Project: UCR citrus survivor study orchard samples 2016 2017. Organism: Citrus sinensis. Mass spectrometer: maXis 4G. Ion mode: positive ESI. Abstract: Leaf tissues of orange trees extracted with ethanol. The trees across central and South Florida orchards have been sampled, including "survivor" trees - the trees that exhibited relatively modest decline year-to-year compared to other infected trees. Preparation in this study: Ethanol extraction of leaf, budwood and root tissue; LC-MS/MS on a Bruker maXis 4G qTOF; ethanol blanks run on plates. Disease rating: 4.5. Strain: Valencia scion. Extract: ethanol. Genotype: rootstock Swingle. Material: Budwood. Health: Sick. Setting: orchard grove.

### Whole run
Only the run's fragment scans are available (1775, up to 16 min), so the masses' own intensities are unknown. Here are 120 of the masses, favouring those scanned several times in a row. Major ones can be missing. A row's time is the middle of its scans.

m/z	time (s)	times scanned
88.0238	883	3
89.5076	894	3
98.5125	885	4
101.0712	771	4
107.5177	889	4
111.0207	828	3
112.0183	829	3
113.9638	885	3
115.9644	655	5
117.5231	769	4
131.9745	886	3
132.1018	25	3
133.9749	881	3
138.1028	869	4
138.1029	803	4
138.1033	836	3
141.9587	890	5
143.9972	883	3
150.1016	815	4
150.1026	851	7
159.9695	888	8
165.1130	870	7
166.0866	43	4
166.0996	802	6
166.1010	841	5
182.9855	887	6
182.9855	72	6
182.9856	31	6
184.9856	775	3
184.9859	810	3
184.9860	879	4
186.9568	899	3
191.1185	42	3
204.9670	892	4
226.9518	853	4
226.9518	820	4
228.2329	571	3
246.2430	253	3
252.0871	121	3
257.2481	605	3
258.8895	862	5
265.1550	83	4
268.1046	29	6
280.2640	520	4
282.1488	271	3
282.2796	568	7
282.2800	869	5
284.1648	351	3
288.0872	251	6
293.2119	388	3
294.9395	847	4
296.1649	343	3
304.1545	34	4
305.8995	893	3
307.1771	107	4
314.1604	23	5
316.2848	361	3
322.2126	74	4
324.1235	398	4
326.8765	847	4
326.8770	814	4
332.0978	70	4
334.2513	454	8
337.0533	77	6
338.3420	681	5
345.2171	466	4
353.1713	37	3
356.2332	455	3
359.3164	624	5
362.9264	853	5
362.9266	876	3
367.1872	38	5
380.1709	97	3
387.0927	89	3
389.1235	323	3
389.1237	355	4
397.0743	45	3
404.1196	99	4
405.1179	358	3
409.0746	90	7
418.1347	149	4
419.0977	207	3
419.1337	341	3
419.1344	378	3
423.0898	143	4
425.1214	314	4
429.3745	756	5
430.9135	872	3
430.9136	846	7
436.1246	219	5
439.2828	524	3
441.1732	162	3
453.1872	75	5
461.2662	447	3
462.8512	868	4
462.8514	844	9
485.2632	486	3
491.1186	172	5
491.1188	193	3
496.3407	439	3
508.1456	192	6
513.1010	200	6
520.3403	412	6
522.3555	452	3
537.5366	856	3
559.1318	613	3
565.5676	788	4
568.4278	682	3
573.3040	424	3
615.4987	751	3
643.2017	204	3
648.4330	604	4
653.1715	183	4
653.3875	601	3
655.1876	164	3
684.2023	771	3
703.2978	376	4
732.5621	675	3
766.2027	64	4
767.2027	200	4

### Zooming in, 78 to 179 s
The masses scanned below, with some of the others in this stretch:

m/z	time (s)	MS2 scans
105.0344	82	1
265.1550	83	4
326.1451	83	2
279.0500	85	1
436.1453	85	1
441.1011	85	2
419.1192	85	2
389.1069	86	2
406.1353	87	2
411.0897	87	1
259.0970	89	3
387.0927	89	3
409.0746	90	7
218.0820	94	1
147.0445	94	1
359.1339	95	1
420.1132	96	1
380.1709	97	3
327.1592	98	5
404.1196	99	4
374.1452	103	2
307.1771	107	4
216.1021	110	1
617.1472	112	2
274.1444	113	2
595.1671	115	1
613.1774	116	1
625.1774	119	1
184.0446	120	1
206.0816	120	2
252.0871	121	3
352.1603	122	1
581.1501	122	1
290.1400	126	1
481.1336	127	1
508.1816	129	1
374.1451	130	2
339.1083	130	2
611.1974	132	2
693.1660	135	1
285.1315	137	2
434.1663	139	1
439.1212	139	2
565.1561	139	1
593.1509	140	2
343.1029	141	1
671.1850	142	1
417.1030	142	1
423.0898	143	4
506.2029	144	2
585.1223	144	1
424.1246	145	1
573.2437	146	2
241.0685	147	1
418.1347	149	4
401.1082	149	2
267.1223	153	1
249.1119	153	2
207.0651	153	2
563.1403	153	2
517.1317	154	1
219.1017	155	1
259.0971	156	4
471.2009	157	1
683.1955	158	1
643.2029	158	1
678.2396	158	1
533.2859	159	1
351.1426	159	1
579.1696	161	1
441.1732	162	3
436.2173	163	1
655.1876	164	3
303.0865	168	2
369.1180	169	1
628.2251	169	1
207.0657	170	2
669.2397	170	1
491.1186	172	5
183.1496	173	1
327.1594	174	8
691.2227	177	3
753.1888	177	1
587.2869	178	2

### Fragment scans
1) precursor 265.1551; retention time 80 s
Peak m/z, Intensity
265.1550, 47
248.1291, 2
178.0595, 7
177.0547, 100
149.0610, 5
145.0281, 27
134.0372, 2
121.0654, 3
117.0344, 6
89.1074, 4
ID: Putatively Feruloylputrescine (C14H20N2O3, [M+H]+): COc1cc(C=CC(=O)NCCCCN)ccc1O.
Peak assignments: 89.1074 C4H13N2+ (piece *NCCCCN) | 117.0344 C8H5O+ | 145.0281 C9H5O2+ | 177.0547 C10H9O3+ feruloyl acylium | 248.1291 C14H18NO3+ | 265.1550 C14H21N2O3+ (precursor)

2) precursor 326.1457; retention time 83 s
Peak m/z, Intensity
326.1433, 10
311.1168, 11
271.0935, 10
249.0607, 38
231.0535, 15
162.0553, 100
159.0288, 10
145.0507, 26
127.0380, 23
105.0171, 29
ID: Ion formula probably C12H24NO9+. A better scan would help confirm this.
Peak assignments: 105.0171 C3H5O4+ | 127.0380 C6H7O3+ | 145.0507 C6H9O4+ | 159.0288 C6H7O5+ | 162.0553 C9H8NO2+ | 249.0607 C9H13O8+ | 326.1433 C12H24NO9+ (precursor)

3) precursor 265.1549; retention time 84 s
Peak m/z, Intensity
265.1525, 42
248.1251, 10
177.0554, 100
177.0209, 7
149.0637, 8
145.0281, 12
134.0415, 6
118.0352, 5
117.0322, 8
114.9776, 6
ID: Likely Feruloylputrescine, COc1cc(C=CC(=O)NCCCCN)ccc1O or a close isomer (C14H20N2O3, [M+H]+). A better scan would help confirm this.
Possible structures for C14H20N2O3 [M+H]+ (probability): Feruloylputrescine, COc1cc(C=CC(=O)NCCCCN)ccc1O: 38% | COc1ccc(C=CC(=O)NCCCCN)cc1O: 17% | other: 45%
Peak assignments: 117.0322 C8H5O+ | 145.0281 C9H5O2+ | 177.0554 C10H9O3+ | 265.1525 C14H21N2O3+ (precursor)

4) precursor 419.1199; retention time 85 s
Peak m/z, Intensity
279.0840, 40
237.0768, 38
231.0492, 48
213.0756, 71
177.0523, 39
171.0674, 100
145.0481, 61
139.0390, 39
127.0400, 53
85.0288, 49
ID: C17H23O12+; most likely C17H22O12 as [M+H]+. No structure assigned. Likely class: Organooxygen compounds.
Possible structures for C17H22O12 [M+H]+ (probability): COc1cc(OC2OC(COC(=O)CC(=O)O)C(O)C(O)C2O)cc(OC)c1O (in silico): 10% | COc1cc(OC2OC(COC(=O)CC(=O)O)C(O)C(O)C2O)cc(O)c1OC (in silico): 3% | other: 87%
Peak assignments: 85.0288 C4H5O2+ | 127.0400 C6H7O3+ | 139.0390 C7H7O3+ | 145.0481 C6H9O4+ | 213.0756 C10H13O5+ | 231.0492 C9H11O7+ | 237.0768 C12H13O5+ | 279.0840 C14H15O6+

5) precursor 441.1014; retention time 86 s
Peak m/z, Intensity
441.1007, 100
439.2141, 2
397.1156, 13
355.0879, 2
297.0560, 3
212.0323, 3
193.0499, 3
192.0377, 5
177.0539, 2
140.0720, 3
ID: Appears at about the same time as scan 4, and the two masses fit one molecule, C17H22O12, as [M+H]+ there and [M+Na]+ here. That would make the ion C17H22NaO12+.

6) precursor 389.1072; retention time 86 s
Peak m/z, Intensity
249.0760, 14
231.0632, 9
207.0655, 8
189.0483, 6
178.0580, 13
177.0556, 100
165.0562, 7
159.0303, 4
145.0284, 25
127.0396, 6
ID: Ion formula probably C16H21O11+. This ion alone may not settle the call.
Peak assignments: 127.0396 C6H7O3+ | 145.0284 C9H5O2+ | 177.0556 C10H9O3+ | 207.0655 C11H11O4+ | 231.0632 C13H11O4+ | 249.0760 C13H13O5+

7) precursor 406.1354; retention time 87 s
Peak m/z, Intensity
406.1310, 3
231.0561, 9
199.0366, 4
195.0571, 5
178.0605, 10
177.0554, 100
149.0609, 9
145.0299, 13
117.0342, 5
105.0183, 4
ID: C16H24NO11+; most likely C16H20O11 as [M+NH4]+. No structure assigned. A better scan would help confirm this.
Peak assignments: 105.0183 C3H5O4+ | 117.0342 C8H5O+ | 149.0609 C9H9O2+ | 177.0554 C10H9O3+ | 406.1310 C16H24NO11+ (precursor)

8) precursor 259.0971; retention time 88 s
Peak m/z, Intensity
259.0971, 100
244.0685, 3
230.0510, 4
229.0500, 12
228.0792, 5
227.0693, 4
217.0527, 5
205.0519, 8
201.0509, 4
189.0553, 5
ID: The ion is C15H15O4+. A better scan would help confirm this.
Peak assignments: 189.0553 C11H9O3+ | 227.0693 C14H11O3+ | 229.0500 C13H9O4+ | 259.0971 C15H15O4+ (precursor)

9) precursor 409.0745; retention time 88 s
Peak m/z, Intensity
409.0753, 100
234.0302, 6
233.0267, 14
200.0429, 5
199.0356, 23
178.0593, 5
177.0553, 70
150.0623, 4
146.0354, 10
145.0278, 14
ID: C16H18NaO11+; most likely C16H18O11 as [M+Na]+. No structure assigned.
Possible structures for C16H18O11 [M+Na]+ (probability): O-Feruloylgalactaric acid, COc1cc(C=CC(=O)OC(C(=O)O)C(O)C(O)C(O)C(=O)O)ccc1O: 14% | other: 86%
Peak assignments: 145.0278 C9H5O2+ | 177.0553 C10H9O3+ | 199.0356 C10H8NaO3+ | 233.0267 C6H10NaO8+ | 409.0753 C16H18NaO11+ (precursor)

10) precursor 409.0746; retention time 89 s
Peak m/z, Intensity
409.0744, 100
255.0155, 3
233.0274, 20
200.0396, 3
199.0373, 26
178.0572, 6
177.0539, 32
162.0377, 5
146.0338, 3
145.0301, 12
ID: Likely O-Feruloylgalactaric acid, COc1cc(C=CC(=O)OC(C(=O)O)C(O)C(O)C(O)C(=O)O)ccc1O (C16H18O11, [M+Na]+). Likely class: Organooxygen compounds.
Possible structures for C16H18O11 [M+Na]+ (probability): O-Feruloylgalactaric acid, COc1cc(C=CC(=O)OC(C(=O)O)C(O)C(O)C(O)C(=O)O)ccc1O: 81% | other: 19%
Peak assignments: 177.0539 C10H9O3+ feruloyl acylium | 409.0744 C16H18NaO11+ (precursor)

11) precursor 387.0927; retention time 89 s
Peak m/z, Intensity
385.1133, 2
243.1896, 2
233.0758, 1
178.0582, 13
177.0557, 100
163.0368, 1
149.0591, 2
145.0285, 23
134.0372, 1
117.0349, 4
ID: Comes out with scan 10, and together they fit one molecule, C16H18O11, as [M+Na]+ there and [M+H]+ here. Tentatively O-Feruloylgalactaric acid, COc1cc(C=CC(=O)OC(C(=O)O)C(O)C(O)C(O)C(=O)O)ccc1O (C16H18O11, [M+H]+).
Possible structures for C16H18O11 [M+H]+ (probability): O-Feruloylgalactaric acid, COc1cc(C=CC(=O)OC(C(=O)O)C(O)C(O)C(O)C(=O)O)ccc1O: 50% | other: 50%
Peak assignments: 145.0285 C9H5O2+ | 177.0557 C10H9O3+

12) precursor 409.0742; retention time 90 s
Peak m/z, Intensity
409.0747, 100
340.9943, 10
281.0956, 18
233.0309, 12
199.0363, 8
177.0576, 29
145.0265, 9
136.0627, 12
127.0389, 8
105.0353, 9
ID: The ion is C16H18NaO11+. A better scan would help confirm this.

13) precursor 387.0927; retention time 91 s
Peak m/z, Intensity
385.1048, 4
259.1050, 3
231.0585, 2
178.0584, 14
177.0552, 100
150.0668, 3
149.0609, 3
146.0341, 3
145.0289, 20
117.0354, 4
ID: Elutes with scan 10, and the two masses fit one molecule, C16H18O11, as [M+Na]+ there and [M+H]+ here. That would make the ion C16H19O11+.
Possible structures for C16H18O11 [M+H]+ (probability): O-Feruloylgalactaric acid, COc1cc(C=CC(=O)OC(C(=O)O)C(O)C(O)C(O)C(=O)O)ccc1O: 26% | other: 74%
Peak assignments: 145.0289 C9H5O2+ | 177.0552 C10H9O3+

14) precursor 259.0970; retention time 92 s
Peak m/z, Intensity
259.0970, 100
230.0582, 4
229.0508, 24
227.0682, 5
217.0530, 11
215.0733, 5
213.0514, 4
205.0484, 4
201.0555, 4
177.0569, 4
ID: The ion is C15H15O4+. A better scan would help confirm this.
Possible structures for C15H14O4 [M+H]+ (probability): 5-Methoxyseselin, COc1cc2c(c3oc(=O)ccc13)C=CC(C)(C)O2: 22% | 4-methoxy-8,8-dimethylpyrano[2,3-f]chromen-2-one, COc1cc(=O)oc2c3c(ccc12)OC(C)(C)C=C3: 5% | Alloxanthoxyletin, COc1cc2oc(=O)ccc2c2c1C=CC(C)(C)O2: 4% | Xanthoxyletin, COc1c2c(cc3oc(=O)ccc13)OC(C)(C)C=C2: 4% | other: 65%
Peak assignments: 201.0555 C12H9O3+ | 205.0484 C11H9O4+ | 227.0682 C14H11O3+ | 229.0508 C13H9O4+ | 259.0970 C15H15O4+ (precursor)

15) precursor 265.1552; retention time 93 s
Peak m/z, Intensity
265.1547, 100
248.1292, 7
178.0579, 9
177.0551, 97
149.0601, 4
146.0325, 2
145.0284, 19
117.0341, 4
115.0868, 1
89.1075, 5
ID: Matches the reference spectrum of Feruloylputrescine. Formula C14H20N2O3, ion [M+H]+, structure COc1cc(C=CC(=O)NCCCCN)ccc1O.
Peak assignments: 89.1075 C4H13N2+ (piece *NCCCCN) | 115.0868 C5H11N2O+ (piece *C(=O)NCCCCN) | 117.0341 C8H5O+ | 145.0284 C9H5O2+ | 149.0601 C9H9O2+ (piece *C=Cc1ccc(O)c(OC)c1) | 177.0551 C10H9O3+ feruloyl acylium | 248.1292 C14H18NO3+ | 265.1547 C14H21N2O3+ (precursor)

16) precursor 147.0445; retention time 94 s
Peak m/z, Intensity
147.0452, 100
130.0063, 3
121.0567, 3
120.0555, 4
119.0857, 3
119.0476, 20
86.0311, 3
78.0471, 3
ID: Ion formula probably C9H7O2+. May be an in-source fragment.
Peak assignments: 119.0476 C8H7O+ | 147.0452 C9H7O2+ (precursor)

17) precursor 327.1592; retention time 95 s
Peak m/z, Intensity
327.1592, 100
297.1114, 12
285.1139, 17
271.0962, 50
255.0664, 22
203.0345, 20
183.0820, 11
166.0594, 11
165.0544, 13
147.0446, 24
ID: C20H23O4+; most likely C20H22O4 as [M+H]+. No structure assigned.
Possible structures for C20H22O4 [M+H]+ (probability): Dentatin, C=CC(C)(C)c1c2c(c(OC)c3ccc(=O)oc13)C=CC(C)(C)O2: 32% | Pulverochromenol, CC(C)=CCc1c2c(cc3c(=O)cc(CO)oc13)C=CC(C)(C)O2: 3% | other: 65%
Peak assignments: 147.0446 C9H7O2+ | 165.0544 C9H9O3+ | 203.0345 C11H7O4+ | 255.0664 C15H11O4+ | 271.0962 C16H15O4+ | 285.1139 C17H17O4+ | 297.1114 C18H17O4+ | 327.1592 C20H23O4+ (precursor)

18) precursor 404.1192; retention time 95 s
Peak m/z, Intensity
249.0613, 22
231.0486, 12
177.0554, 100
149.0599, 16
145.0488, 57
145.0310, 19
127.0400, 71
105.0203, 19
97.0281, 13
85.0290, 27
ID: C16H22NO11+; most likely C16H18O11 as [M+NH4]+. No structure assigned.
Possible structures for C16H18O11 [M+NH4]+ (probability): O-Feruloylgalactaric acid, COc1cc(C=CC(=O)OC(C(=O)O)C(O)C(O)C(O)C(=O)O)ccc1O: 9% | O=C(O)CC(=O)OCC1OC(Oc2ccc(C(=O)O)cc2)C(O)C(O)C1O (in silico): 5% | O=C(O)CC(=O)OCC1OC(Oc2ccccc2C(=O)O)C(O)C(O)C1O (in silico): 4% | other: 82%
Peak assignments: 85.0290 C4H5O2+ | 97.0281 C5H5O2+ | 127.0400 C6H7O3+ | 145.0488 C6H9O4+ | 149.0599 C9H9O2+ | 177.0554 C10H9O3+ | 231.0486 C9H11O7+ | 249.0613 C9H13O8+

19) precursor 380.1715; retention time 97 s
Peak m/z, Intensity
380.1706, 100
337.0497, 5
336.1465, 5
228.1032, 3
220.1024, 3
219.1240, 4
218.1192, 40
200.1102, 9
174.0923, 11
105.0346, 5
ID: C19H26NO7+; most likely C19H25NO7 as [M+H]+. No structure assigned.
Peak assignments: 105.0346 C7H5O+ | 174.0923 C11H12NO+ | 218.1192 C13H16NO2+ | 228.1032 C14H14NO2+ | 336.1465 C17H22NO6+ | 380.1706 C19H26NO7+ (precursor)

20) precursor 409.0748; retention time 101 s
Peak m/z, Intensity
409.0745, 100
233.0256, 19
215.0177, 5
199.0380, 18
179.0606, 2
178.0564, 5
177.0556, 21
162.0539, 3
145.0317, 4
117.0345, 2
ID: The ion is C16H18NaO11+. Likely class: Organooxygen compounds.
Peak assignments: 117.0345 C8H5O+ | 177.0556 C10H9O3+ | 233.0256 C6H10NaO8+ | 409.0745 C16H18NaO11+ (precursor)

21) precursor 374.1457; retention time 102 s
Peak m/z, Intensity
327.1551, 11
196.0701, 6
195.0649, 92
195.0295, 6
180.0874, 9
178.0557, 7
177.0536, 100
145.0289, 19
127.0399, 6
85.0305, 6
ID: C16H24NO9+; most likely C16H20O9 as [M+NH4]+. No structure assigned. Likely class: Organooxygen compounds.
Possible structures for C16H20O9 [M+NH4]+ (probability): COc1cc(C=CC(=O)O)ccc1OC1OC(CO)C(O)C(O)C1O: 45% | Feruloyl Hexoside, COc1cc(C=CC(=O)OC2OC(CO)C(O)C(O)C2O)ccc1O: 12% | COc1ccc(C=CC(=O)O)cc1OC1OC(CO)C(O)C(O)C1O: 4% | other: 39%
Peak assignments: 127.0399 C6H7O3+ | 145.0289 C9H5O2+ | 177.0536 C10H9O3+ | 180.0874 C6H14NO5+ | 195.0295 C9H7O5+ | 195.0649 C10H11O4+

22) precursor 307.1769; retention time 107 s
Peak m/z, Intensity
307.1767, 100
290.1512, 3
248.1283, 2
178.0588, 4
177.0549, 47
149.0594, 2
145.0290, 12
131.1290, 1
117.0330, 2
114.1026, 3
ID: [M+H]+, C15H22N4O3, COc1cc(C=CC(=O)NCCCCN=C(N)N)ccc1O, Feruloyl agmatine [level 2]. Belongs to Phenylpropanoids and polyketides / Cinnamic acids and derivatives.
Peak assignments: 114.1026 C5H12N3+ (piece *CCCCN=C(N)N) | 117.0330 C8H5O+ | 131.1290 C5H15N4+ (piece *NCCCCN=C(N)N) | 145.0290 C9H5O2+ | 149.0594 C9H9O2+ (piece *C=Cc1ccc(O)c(OC)c1) | 177.0549 C10H9O3+ feruloyl acylium | 248.1283 C14H18NO3+ (piece *CCCCNC(=O)C=Cc1ccc(O)c(OC)c1) | 290.1512 C15H20N3O3+ | 307.1767 C15H23N4O3+ (precursor)

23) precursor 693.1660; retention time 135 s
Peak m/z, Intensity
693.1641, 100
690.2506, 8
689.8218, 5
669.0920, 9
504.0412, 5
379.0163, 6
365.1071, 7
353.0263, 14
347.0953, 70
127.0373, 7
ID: Ion formula probably C29H34NaO18+.
Peak assignments: 379.0163 C12H11O14+ | 693.1641 C29H34NaO18+ (precursor)

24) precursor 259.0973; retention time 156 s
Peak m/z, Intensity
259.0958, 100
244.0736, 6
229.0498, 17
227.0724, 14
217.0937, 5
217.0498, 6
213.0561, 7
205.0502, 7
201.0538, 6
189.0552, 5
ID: C15H15O4+; most likely C15H14O4 as [M+H]+. No structure assigned.
Possible structures for C15H14O4 [M+H]+ (probability): Xanthoxyletin, COc1c2c(cc3oc(=O)ccc13)OC(C)(C)C=C2: 24% | 5-Methoxyseselin, COc1cc2c(c3oc(=O)ccc13)C=CC(C)(C)O2: 7% | other: 69%
Peak assignments: 189.0552 C11H9O3+ | 201.0538 C12H9O3+ | 205.0502 C11H9O4+ | 213.0561 C13H9O3+ | 217.0498 C12H9O4+ | 229.0498 C13H9O4+ | 259.0958 C15H15O4+ (precursor)

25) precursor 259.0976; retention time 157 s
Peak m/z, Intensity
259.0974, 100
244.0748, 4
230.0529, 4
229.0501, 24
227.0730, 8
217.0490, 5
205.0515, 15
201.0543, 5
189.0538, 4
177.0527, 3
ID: The ion is C15H15O4+. A better scan would help confirm this.
Possible structures for C15H14O4 [M+H]+ (probability): 5-Methoxyseselin, COc1cc2c(c3oc(=O)ccc13)C=CC(C)(C)O2: 17% | 4-methoxy-8,8-dimethylpyrano[2,3-f]chromen-2-one, COc1cc(=O)oc2c3c(ccc12)OC(C)(C)C=C3: 10% | Alloxanthoxyletin, COc1cc2oc(=O)ccc2c2c1C=CC(C)(C)O2: 5% | Xanthoxyletin, COc1c2c(cc3oc(=O)ccc13)OC(C)(C)C=C2: 4% | other: 64%
Peak assignments: 189.0538 C11H9O3+ | 201.0543 C12H9O3+ | 217.0490 C12H9O4+ | 229.0501 C13H9O4+ | 259.0974 C15H15O4+ (precursor)

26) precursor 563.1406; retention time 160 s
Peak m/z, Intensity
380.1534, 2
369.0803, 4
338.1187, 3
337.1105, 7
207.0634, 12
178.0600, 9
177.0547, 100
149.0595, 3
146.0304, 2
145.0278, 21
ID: Ion formula probably C26H27O14+.
Possible structures for C26H26O14 [M+H]+ (probability): COc1cc(C=CC(=O)OC(C(=O)O)C(O)C(OC(=O)C=Cc2ccc(O)c(OC)c2)C(O)C(=O)O)ccc1O: 26% | COc1cc(C=CC(=O)OC(C(=O)O)C(O)C(O)C(OC(=O)C=Cc2ccc(O)c(OC)c2)C(=O)O)ccc1O (in silico): 9% | other: 65%
Peak assignments: 145.0278 C9H5O2+ | 177.0547 C10H9O3+ | 207.0634 C11H11O4+

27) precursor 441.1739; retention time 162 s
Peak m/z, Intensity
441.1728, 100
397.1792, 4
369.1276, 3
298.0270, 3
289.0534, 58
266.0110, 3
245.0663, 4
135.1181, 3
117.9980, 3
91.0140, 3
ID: Ion formula probably C19H30NaO10+. A better scan would help confirm this.
Peak assignments: 91.0140 C4H4NaO+ | 135.1181 C10H15+ | 245.0663 C10H13O7+ | 397.1792 C18H30NaO8+ | 441.1728 C19H30NaO10+ (precursor)

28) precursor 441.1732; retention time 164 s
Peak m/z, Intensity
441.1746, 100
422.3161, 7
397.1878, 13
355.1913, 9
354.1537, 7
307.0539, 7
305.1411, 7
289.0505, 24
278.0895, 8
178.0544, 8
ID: No confident match or formula.

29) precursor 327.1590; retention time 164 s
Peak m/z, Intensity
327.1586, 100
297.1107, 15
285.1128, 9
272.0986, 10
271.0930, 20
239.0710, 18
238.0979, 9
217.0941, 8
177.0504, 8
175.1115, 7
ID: Ion formula probably C20H23O4+.

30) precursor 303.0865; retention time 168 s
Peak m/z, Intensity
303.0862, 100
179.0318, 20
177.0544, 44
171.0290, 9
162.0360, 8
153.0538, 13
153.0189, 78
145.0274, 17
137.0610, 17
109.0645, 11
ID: C16H15O6+; most likely C16H14O6 as [M+H]+. No structure assigned.
Possible structures for C16H14O6 [M+H]+ (probability): homoeriodictyol chalcone, COc1cc(C=CC(=O)c2c(O)cc(O)cc2O)ccc1O: 14% | COc1ccc(C=CC(=O)c2c(O)cc(O)cc2O)cc1O: 4% | other: 82%
Peak assignments: 109.0645 C7H9O+ | 145.0274 C9H5O2+ | 153.0189 C7H5O4+ | 153.0538 C8H9O3+ | 171.0290 C7H7O5+ | 177.0544 C10H9O3+ | 303.0862 C16H15O6+ (precursor)

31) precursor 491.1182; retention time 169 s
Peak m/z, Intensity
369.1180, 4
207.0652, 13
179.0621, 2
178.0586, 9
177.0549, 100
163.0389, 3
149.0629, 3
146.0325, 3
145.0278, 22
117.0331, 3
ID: C23H23O12+; most likely C23H22O12 as [M+H]+. No structure assigned. Likely class: Cinnamic acids and derivatives.
Peak assignments: 145.0278 C9H5O2+ | 177.0549 C10H9O3+ | 207.0652 C11H11O4+

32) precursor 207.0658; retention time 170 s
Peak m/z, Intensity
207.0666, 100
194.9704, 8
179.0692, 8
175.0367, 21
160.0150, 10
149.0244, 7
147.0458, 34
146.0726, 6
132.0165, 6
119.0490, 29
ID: The ion is C11H11O4+. May be an in-source fragment.

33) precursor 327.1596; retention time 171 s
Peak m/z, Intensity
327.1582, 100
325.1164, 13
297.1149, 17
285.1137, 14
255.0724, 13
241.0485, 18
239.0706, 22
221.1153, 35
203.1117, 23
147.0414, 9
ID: Ion formula probably C20H23O4+.

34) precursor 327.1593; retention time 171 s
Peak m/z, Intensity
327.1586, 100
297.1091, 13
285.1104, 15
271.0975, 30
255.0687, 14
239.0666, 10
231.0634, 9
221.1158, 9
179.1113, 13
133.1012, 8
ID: The ion is C20H23O4+.

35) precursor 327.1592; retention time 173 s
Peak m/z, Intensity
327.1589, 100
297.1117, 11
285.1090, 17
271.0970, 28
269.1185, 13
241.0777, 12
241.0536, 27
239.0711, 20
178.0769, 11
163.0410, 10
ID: Ion formula probably C20H23O4+.

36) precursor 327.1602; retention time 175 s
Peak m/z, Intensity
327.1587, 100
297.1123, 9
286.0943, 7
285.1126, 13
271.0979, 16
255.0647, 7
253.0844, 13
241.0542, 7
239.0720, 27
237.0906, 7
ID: Ion formula probably C20H23O4+.

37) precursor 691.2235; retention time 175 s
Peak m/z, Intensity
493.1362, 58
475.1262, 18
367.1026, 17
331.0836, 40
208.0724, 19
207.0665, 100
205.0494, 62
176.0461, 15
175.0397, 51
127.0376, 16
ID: Ion formula probably C31H40NaO16+. A better scan would help confirm this.
Peak assignments: 175.0397 C10H7O3+ | 205.0494 C11H9O4+ | 207.0665 C11H11O4+ | 331.0836 C17H15O7+ | 493.1362 C23H25O12+

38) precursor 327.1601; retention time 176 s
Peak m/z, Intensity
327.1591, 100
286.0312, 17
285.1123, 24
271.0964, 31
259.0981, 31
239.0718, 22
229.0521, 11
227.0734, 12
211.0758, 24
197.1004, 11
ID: C20H23O4+; most likely C20H22O4 as [M+H]+. No structure assigned.

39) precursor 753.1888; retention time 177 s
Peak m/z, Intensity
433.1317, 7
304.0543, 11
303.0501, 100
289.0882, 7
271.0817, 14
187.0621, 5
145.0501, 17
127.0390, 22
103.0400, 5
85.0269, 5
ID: C33H37O20+; most likely C33H36O20 as [M+H]+. No structure assigned.
Peak assignments: 85.0269 C4H5O2+ | 103.0400 C4H7O3+ | 127.0390 C6H7O3+ | 145.0501 C6H9O4+ | 271.0817 C12H15O7+ | 303.0501 C15H11O7+ | 433.1317 C18H25O12+

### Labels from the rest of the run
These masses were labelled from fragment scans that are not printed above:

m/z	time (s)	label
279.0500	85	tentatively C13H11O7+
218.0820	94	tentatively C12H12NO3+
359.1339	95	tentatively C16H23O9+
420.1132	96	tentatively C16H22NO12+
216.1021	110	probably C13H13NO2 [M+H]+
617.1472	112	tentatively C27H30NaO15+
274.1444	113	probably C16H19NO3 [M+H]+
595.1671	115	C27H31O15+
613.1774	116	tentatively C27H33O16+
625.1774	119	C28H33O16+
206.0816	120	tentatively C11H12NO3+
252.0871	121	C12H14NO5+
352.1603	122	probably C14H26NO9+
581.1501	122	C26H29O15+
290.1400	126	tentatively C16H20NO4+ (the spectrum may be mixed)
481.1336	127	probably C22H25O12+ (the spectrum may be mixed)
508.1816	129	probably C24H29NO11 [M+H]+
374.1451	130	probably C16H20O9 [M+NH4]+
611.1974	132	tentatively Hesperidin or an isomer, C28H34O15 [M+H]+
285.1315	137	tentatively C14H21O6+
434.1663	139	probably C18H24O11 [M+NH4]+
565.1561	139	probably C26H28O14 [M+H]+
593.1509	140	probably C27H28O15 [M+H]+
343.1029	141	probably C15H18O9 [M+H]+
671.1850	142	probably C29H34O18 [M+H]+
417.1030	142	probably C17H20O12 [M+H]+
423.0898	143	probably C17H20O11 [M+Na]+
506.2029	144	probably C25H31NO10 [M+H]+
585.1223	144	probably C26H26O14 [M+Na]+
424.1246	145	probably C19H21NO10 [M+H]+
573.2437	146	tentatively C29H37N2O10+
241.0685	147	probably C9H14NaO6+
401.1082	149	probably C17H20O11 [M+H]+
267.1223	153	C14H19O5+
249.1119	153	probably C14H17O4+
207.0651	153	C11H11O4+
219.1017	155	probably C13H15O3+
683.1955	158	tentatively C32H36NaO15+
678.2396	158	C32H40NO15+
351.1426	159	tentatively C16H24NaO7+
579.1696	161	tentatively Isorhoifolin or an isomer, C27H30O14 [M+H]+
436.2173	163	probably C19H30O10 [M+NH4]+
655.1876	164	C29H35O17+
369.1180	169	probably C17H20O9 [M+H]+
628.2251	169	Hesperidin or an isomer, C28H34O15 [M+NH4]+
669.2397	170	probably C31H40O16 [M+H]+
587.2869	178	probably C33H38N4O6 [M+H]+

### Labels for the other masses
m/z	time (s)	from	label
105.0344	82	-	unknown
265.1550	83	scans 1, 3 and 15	putatively Feruloylputrescine, C14H20N2O3 [M+H]+
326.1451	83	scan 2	tentatively C12H24NO9+
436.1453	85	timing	probably [M+NH4]+ of the molecule that gives 419.1192 (C17H22O12)
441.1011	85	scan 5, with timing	probably [M+Na]+ of the molecule that gives 419.1192 (C17H22O12)
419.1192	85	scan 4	probably C17H22O12 [M+H]+
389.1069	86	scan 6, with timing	probably [M+H]+ of the molecule that gives 406.1353 (C16H20O11)
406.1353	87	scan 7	probably C16H20O11 [M+NH4]+
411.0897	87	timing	probably [M+Na]+ of the molecule that gives 406.1353 (C16H20O11)
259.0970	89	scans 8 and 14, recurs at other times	probably C15H15O4+ (perhaps background, or a peak's tail)
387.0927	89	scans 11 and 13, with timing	probably [M+H]+ of the molecule that gives 409.0746 (likely O-Feruloylgalactaric acid)
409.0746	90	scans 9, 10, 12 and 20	likely O-Feruloylgalactaric acid, C16H18O11 [M+Na]+
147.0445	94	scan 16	tentatively C9H7O2+
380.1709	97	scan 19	probably C19H25NO7 [M+H]+
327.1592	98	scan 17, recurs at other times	probably C20H22O4 [M+H]+ (perhaps background, or a peak's tail)
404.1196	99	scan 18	probably C16H18O11 [M+NH4]+
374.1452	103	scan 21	probably C16H20O9 [M+NH4]+
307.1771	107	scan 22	putatively Feruloyl agmatine, C15H22N4O3 [M+H]+
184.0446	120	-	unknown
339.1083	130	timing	probably [M+H-H2O]+ of the molecule that gives 374.1451 (C16H20O9)
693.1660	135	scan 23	tentatively C29H34NaO18+
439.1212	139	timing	probably [M+Na]+ of the molecule that gives 434.1663 (C18H24O11)
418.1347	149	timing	probably [M+NH4]+ of the molecule that gives 401.1082 (C17H20O11)
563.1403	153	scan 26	tentatively C26H27O14+
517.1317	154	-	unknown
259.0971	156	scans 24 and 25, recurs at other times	probably C15H14O4 [M+H]+ (perhaps background, or a peak's tail)
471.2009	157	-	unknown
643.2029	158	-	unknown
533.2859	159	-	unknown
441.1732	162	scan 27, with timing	probably [M+Na]+ of the molecule that gives 436.2173 (C19H30O10)
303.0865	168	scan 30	probably C16H14O6 [M+H]+
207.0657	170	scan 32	probably C11H11O4+
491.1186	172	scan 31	probably C23H22O12 [M+H]+
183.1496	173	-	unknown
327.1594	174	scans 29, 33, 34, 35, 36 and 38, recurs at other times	probably C20H22O4 [M+H]+ (perhaps background, or a peak's tail)
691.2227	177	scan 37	tentatively C31H40NaO16+
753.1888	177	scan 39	probably C33H36O20 [M+H]+

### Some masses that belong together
- At 85 s, 3 masses probably come from one molecule, C17H22O12: 419.1192 [M+H]+, 441.1011 [M+Na]+ and 436.1453 [M+NH4]+.
- At 87 s, 3 masses probably come from one molecule, C16H20O11: 406.1353 [M+NH4]+, 389.1069 [M+H]+ and 411.0897 [M+Na]+.
- At 90 s, 2 masses probably come from one molecule, likely O-Feruloylgalactaric acid (C16H18O11): 409.0746 [M+Na]+ and 387.0927 [M+H]+.
- At 130 s, 2 masses probably come from one molecule, C16H20O9: 374.1451 [M+NH4]+ and 339.1083 [M+H-H2O]+.
- At 139 s, 2 masses probably come from one molecule, C18H24O11: 434.1663 [M+NH4]+ and 439.1212 [M+Na]+.
- At 149 s, 2 masses probably come from one molecule, C17H20O11: 401.1082 [M+H]+ and 418.1347 [M+NH4]+.
- At 163 s, 2 masses probably come from one molecule, C19H30O10: 436.2173 [M+NH4]+ and 441.1732 [M+Na]+.